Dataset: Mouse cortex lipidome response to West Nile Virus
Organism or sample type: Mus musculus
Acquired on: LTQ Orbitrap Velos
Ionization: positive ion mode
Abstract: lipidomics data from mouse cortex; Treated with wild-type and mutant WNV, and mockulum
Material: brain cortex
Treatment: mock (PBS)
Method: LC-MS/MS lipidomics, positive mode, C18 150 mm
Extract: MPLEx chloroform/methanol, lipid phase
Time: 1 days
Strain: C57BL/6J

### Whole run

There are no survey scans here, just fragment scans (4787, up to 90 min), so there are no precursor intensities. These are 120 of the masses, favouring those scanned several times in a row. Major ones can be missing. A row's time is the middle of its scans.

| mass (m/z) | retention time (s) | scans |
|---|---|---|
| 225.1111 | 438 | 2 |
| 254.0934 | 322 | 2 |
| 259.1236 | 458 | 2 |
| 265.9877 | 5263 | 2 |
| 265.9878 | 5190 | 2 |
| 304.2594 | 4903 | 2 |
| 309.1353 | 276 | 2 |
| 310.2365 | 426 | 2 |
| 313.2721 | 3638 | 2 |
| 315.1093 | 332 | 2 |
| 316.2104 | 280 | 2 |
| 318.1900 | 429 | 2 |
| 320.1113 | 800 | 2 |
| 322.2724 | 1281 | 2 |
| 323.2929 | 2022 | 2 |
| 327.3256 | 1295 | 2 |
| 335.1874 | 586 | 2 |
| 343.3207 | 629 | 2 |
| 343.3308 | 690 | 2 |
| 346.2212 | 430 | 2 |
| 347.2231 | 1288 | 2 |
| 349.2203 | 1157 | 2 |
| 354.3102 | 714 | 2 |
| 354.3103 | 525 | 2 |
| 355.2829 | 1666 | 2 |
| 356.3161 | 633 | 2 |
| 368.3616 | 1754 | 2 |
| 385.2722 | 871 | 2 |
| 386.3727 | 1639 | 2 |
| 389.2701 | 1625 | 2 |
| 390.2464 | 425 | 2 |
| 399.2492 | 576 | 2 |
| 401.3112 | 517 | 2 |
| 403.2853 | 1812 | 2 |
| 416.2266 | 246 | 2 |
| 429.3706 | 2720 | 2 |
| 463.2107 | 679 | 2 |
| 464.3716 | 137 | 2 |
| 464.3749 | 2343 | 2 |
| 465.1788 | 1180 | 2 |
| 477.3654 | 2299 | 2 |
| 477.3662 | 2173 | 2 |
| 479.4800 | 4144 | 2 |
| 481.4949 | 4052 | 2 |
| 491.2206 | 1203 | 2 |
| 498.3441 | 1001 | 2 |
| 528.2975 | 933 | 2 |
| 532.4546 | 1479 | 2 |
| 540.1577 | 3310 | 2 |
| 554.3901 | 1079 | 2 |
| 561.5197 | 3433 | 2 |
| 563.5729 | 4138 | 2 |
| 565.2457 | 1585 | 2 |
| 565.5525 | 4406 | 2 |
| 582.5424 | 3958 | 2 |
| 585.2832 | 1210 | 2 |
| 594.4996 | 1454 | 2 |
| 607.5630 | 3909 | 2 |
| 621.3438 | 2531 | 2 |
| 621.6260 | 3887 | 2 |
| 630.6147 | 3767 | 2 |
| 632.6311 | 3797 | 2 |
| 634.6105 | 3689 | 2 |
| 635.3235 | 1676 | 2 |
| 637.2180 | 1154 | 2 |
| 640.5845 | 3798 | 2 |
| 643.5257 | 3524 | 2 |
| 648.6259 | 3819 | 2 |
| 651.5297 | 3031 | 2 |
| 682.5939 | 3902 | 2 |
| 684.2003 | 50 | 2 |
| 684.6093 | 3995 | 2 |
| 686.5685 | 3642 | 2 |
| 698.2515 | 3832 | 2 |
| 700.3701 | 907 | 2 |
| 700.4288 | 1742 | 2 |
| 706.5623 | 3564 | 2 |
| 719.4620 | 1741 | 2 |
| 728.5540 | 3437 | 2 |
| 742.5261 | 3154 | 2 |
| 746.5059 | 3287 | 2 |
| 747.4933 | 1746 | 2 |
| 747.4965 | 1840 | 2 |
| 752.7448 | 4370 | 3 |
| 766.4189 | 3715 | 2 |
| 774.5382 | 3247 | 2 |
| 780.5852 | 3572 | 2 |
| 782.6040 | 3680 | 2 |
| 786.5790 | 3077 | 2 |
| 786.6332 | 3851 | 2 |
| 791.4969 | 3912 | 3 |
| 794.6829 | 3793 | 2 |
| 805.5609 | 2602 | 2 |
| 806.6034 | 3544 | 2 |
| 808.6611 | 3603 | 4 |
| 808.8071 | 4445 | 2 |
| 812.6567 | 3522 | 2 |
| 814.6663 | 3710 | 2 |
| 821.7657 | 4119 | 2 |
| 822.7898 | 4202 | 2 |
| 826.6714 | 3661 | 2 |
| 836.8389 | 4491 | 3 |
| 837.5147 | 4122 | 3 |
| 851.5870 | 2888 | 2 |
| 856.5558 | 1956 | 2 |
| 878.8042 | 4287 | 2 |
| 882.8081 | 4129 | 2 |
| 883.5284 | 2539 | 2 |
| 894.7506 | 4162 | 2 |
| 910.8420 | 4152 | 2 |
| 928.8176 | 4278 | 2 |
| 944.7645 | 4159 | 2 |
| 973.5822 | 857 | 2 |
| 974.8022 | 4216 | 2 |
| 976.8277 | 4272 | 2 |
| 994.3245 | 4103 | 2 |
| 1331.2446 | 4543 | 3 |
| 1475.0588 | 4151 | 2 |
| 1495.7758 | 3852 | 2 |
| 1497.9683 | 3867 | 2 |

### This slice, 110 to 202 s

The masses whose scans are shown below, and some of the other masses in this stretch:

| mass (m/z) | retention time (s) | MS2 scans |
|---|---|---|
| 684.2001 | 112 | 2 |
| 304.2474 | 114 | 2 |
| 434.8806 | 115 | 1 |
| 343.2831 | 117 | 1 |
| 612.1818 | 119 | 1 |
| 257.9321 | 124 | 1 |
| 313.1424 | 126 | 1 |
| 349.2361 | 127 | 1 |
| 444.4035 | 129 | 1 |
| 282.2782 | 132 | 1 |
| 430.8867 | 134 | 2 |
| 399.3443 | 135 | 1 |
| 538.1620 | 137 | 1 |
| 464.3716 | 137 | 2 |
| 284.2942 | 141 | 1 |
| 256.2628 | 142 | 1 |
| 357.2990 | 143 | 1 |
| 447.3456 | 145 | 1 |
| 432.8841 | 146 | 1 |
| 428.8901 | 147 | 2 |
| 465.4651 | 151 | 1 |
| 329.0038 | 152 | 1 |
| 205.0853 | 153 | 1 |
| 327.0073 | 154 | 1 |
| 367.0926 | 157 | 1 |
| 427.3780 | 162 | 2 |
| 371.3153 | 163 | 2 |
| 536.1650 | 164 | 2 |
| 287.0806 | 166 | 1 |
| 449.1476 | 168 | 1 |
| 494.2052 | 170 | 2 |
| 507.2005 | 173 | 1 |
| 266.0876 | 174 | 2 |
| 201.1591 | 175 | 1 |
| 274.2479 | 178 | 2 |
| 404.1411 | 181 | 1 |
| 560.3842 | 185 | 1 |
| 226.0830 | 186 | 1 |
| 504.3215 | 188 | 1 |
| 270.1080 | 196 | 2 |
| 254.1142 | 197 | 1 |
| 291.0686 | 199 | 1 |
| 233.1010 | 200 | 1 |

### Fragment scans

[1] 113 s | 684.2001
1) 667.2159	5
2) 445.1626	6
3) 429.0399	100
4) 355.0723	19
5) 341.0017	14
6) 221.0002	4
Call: Reads as siloxane background ion. A better scan would help confirm this. Confidence 0.93.

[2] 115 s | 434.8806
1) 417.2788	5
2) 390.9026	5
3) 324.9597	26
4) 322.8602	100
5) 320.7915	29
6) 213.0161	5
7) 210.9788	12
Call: Reads as inorganic or metal-containing ion. Confidence 0.65.

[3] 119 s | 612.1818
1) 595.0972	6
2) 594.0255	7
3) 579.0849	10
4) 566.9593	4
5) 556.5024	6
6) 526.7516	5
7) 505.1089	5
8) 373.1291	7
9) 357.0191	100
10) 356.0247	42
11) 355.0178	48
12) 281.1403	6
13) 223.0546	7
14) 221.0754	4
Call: Reads as siloxane background ion. A better scan would help confirm this. Confidence 0.83.

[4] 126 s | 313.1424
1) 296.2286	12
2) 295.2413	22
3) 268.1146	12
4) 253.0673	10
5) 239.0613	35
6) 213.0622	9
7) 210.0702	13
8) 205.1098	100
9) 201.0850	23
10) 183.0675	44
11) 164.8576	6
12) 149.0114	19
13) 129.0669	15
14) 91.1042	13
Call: Best ion formula, uncertain: C19H21O4+. A better scan would help confirm this. Much of the strong signal is not assigned to this ion.

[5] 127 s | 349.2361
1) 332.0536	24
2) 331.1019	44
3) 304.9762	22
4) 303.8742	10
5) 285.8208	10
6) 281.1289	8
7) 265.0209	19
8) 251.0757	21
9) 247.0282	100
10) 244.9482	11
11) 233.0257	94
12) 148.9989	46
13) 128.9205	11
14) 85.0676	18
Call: Best ion formula, uncertain: C21H33O4+. A better scan would help confirm this. Much of the strong signal is not assigned to this ion.

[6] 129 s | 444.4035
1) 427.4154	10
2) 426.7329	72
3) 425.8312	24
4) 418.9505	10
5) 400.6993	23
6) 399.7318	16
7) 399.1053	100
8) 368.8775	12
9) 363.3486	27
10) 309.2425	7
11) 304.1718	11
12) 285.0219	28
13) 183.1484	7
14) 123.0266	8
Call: Best ion formula, uncertain: C26H54NO4+. A better scan would help confirm this. Much of the strong signal is not assigned to this ion.

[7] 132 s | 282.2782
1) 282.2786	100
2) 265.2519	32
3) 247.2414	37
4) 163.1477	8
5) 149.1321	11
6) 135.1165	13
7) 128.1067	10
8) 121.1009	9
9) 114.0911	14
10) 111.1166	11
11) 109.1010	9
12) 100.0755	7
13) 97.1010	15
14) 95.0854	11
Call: Neutral losses: NH3 to 265.2519, H2O + NH3 to 247.2414. Fragment formulas: 265.2519 C18H33O+, 247.2414 C18H31+. Tentatively the lipid FA 18:1 amide (C18H35NO, [M+H]+). Confidence 0.53.

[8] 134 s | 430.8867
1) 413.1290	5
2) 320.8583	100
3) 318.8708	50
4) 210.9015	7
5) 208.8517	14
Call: Reads as inorganic or metal-containing ion. A better scan would help confirm this. Confidence 0.77.

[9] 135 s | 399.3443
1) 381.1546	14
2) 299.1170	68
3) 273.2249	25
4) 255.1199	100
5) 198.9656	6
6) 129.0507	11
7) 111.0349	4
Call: Best ion formula, uncertain: C24H47O4+. A better scan would help confirm this. Much of the strong signal is not assigned to this ion.

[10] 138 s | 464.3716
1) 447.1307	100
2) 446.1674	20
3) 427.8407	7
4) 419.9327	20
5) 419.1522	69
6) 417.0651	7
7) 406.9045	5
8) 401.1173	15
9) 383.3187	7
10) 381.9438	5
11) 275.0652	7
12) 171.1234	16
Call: The ion is C28H50NO4+. A better scan would help confirm this. Much of the strong signal is not assigned to this ion.

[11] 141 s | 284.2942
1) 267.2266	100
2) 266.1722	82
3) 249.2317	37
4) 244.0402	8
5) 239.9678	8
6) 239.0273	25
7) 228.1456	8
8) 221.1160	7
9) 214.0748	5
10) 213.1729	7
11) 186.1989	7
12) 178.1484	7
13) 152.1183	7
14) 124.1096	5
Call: Best ion formula, uncertain: C18H38NO+. Much of the strong signal is not assigned to this ion.

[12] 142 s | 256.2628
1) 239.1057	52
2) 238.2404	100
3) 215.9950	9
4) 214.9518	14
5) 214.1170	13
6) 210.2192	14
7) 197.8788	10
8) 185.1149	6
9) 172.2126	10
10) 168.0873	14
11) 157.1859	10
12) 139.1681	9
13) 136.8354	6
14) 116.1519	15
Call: Best ion formula, uncertain: C16H34NO+. A better scan would help confirm this. Much of the strong signal is not assigned to this ion.

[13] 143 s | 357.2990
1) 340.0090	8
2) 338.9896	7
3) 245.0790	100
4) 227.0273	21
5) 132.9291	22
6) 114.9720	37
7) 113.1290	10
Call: Best ion formula, uncertain: C21H41O4+. A better scan would help confirm this. Much of the strong signal is not assigned to this ion.

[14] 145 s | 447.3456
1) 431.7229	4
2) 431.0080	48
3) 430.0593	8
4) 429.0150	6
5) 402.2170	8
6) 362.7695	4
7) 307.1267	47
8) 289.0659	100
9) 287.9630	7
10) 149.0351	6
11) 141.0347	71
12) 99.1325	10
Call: Best ion formula, uncertain: C28H47O4+. A better scan would help confirm this. Much of the strong signal is not assigned to this ion.

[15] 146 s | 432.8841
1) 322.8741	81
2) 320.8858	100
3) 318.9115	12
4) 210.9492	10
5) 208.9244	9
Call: Reads as inorganic or metal-containing ion. Confidence 0.65.

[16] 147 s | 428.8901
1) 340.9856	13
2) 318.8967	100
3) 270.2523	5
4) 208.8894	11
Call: Reads as inorganic or metal-containing ion. Confidence 0.80.

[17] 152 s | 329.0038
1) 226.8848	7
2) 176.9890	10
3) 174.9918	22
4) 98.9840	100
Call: Reads as inorganic or metal-containing ion. Confidence 0.80.

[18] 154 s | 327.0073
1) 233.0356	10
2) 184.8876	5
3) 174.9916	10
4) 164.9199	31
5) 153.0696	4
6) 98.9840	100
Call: Best ion formula, uncertain: C9H19Cl3O4P+. Confidence 0.57.
Ranked candidates for C9H18Cl3O4P [M+H]+:
  Tris(1-chloro-2-propyl)phosphate, CC(CCl)OP(=O)(OC(C)CCl)OC(C)CCl: 0.20
  other: 0.80

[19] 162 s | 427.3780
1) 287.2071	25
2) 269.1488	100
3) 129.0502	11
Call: The ion is C26H51O4+. A better scan would help confirm this. Much of the strong signal is not assigned to this ion.

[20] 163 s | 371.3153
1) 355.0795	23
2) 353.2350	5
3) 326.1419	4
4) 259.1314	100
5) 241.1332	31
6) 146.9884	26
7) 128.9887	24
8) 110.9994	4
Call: Best ion formula, uncertain: C22H43O4+. A better scan would help confirm this. Much of the strong signal is not assigned to this ion.

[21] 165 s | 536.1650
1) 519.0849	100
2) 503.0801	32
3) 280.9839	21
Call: Reads as siloxane background ion. A better scan would help confirm this. Confidence 0.93.

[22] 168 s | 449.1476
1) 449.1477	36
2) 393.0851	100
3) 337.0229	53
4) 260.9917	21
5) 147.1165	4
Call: Neutral losses: C4H8 to 393.0851. Best ion formula, uncertain: C19H31O8P2+. A better scan would help confirm this. Confidence 0.71.
Ranked candidates for C19H30O8P2 [M+H]+:
  CC(C)(C)c1ccc(OP2(=O)OCC3(COP(=O)(O)OC3)CO2)c(C(C)(C)C)c1: 0.32
  other: 0.68

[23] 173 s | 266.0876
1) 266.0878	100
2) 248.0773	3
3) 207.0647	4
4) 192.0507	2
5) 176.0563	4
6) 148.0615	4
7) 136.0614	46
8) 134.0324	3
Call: Assigned product ions: 176.0563 C7H6N5O+, 148.0615 C6H6N5+, 136.0614 C5H6N5+. Tentatively Adenosine dialdehyde, Nc1ncnc2c1ncn2C(C=O)OC(C=O)CO (C10H11N5O4, [M+H]+). Confidence 0.54.
Ranked candidates for C10H11N5O4 [M+H]+:
  Adenosine dialdehyde, Nc1ncnc2c1ncn2C(C=O)OC(C=O)CO: 0.54
  5'-dehydroadenosine, Nc1ncnc2c1ncn2C1OC(C=O)C(O)C1O: 0.10
  other: 0.36

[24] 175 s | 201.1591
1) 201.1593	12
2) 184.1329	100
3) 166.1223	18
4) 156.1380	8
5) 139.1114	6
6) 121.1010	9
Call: Neutral losses: NH3 to 184.1329, H2O + NH3 to 166.1223. Assigned ions: 184.1329 C10H18NO2+, 166.1223 C10H16NO+. Tentatively decanediamide, NC(=O)CCCCCCCCC(N)=O or a related isomer (C10H20N2O2, [M+H]+). Confidence 0.50. Likely class: Fatty Acyls.
Ranked candidates for C10H20N2O2 [M+H]+:
  decanediamide, NC(=O)CCCCCCCCC(N)=O: 0.38
  2-methylnonanediamide, CC(CCCCCCC(N)=O)C(N)=O: 0.03
  other: 0.59

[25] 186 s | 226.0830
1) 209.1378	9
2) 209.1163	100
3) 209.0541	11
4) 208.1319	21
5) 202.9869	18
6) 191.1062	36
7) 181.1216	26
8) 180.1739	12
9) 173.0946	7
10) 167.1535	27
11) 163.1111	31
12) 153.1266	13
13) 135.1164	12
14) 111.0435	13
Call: Formula: undetermined. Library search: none.

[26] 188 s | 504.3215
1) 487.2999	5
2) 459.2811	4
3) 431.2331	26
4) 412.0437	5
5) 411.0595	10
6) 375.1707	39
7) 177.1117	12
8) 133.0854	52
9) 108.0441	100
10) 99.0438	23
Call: Tentative formulas, best first: C29H47NO4P+, score 0.27. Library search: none.

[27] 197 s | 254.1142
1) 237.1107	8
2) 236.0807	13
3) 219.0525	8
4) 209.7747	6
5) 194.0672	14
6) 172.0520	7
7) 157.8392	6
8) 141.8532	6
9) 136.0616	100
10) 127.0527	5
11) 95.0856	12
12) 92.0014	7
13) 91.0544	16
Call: Low-mass fragments fit 95.0856 C7H11+, 91.0544 C7H7+. Often a marker: 91.0544 (benzyl or tropylium); isomers are possible. Formula: undetermined. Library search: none.

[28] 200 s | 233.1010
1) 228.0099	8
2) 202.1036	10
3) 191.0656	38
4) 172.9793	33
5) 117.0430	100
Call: The ion is C10H17O6+. A better scan would help confirm this. Much of the strong signal is not assigned to this ion.

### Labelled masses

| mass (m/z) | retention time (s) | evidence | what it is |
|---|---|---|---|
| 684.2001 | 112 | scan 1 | probably a siloxane background ion |
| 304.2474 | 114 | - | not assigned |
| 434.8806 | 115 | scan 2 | probably an inorganic or metal-containing ion |
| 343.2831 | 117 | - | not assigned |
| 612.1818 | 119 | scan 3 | probably a siloxane background ion |
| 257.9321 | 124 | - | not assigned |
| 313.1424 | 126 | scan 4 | tentatively C19H21O4+ (the spectrum may be mixed) |
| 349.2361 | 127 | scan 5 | tentatively C21H33O4+ (the spectrum may be mixed) |
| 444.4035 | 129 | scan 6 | tentatively C26H54NO4+ (the spectrum may be mixed) |
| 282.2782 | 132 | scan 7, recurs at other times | tentatively FA 18:1 amide, C18H35NO [M+H]+, usually a lab contaminant (perhaps background, or a peak's tail) |
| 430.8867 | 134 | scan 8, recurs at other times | probably an inorganic or metal-containing ion (perhaps background, or a peak's tail) |
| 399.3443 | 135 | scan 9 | tentatively C24H47O4+ (the spectrum may be mixed) |
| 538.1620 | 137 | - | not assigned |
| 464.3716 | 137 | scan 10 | probably C28H50NO4+ (the spectrum may be mixed) |
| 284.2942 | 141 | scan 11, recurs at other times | tentatively C18H38NO+ (the spectrum may be mixed) (perhaps background, or a peak's tail) |
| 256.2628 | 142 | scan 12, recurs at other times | tentatively C16H34NO+ (the spectrum may be mixed) (perhaps background, or a peak's tail) |
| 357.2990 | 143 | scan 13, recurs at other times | tentatively C21H41O4+ (the spectrum may be mixed) (perhaps background, or a peak's tail) |
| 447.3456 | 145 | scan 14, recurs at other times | tentatively C28H47O4+ (the spectrum may be mixed) (perhaps background, or a peak's tail) |
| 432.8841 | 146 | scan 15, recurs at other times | probably an inorganic or metal-containing ion (perhaps background, or a peak's tail) |
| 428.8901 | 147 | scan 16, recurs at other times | probably an inorganic or metal-containing ion (perhaps background, or a peak's tail) |
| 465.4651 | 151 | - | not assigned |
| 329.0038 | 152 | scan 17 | probably an inorganic or metal-containing ion |
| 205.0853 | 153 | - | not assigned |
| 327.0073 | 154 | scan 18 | tentatively C9H19Cl3O4P+ |
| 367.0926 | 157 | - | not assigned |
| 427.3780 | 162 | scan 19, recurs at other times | probably C26H51O4+ (the spectrum may be mixed) (perhaps background, or a peak's tail) |
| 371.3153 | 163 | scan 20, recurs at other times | tentatively C22H43O4+ (the spectrum may be mixed) (perhaps background, or a peak's tail) |
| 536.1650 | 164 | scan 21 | probably a siloxane background ion |
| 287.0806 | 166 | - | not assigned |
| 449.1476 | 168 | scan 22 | tentatively C19H31O8P2+ |
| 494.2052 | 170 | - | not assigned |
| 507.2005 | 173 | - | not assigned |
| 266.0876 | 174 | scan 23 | tentatively Adenosine dialdehyde, C10H11N5O4 [M+H]+ |
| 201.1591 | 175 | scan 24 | tentatively decanediamide or an isomer, C10H20N2O2 [M+H]+ |
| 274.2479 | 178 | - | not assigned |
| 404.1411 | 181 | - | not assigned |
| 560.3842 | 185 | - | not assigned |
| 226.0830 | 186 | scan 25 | not assigned |
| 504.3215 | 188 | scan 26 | not assigned |
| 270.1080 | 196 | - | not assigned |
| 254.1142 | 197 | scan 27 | not assigned |
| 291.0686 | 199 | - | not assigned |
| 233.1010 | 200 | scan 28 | probably C10H17O6+ (the spectrum may be mixed) |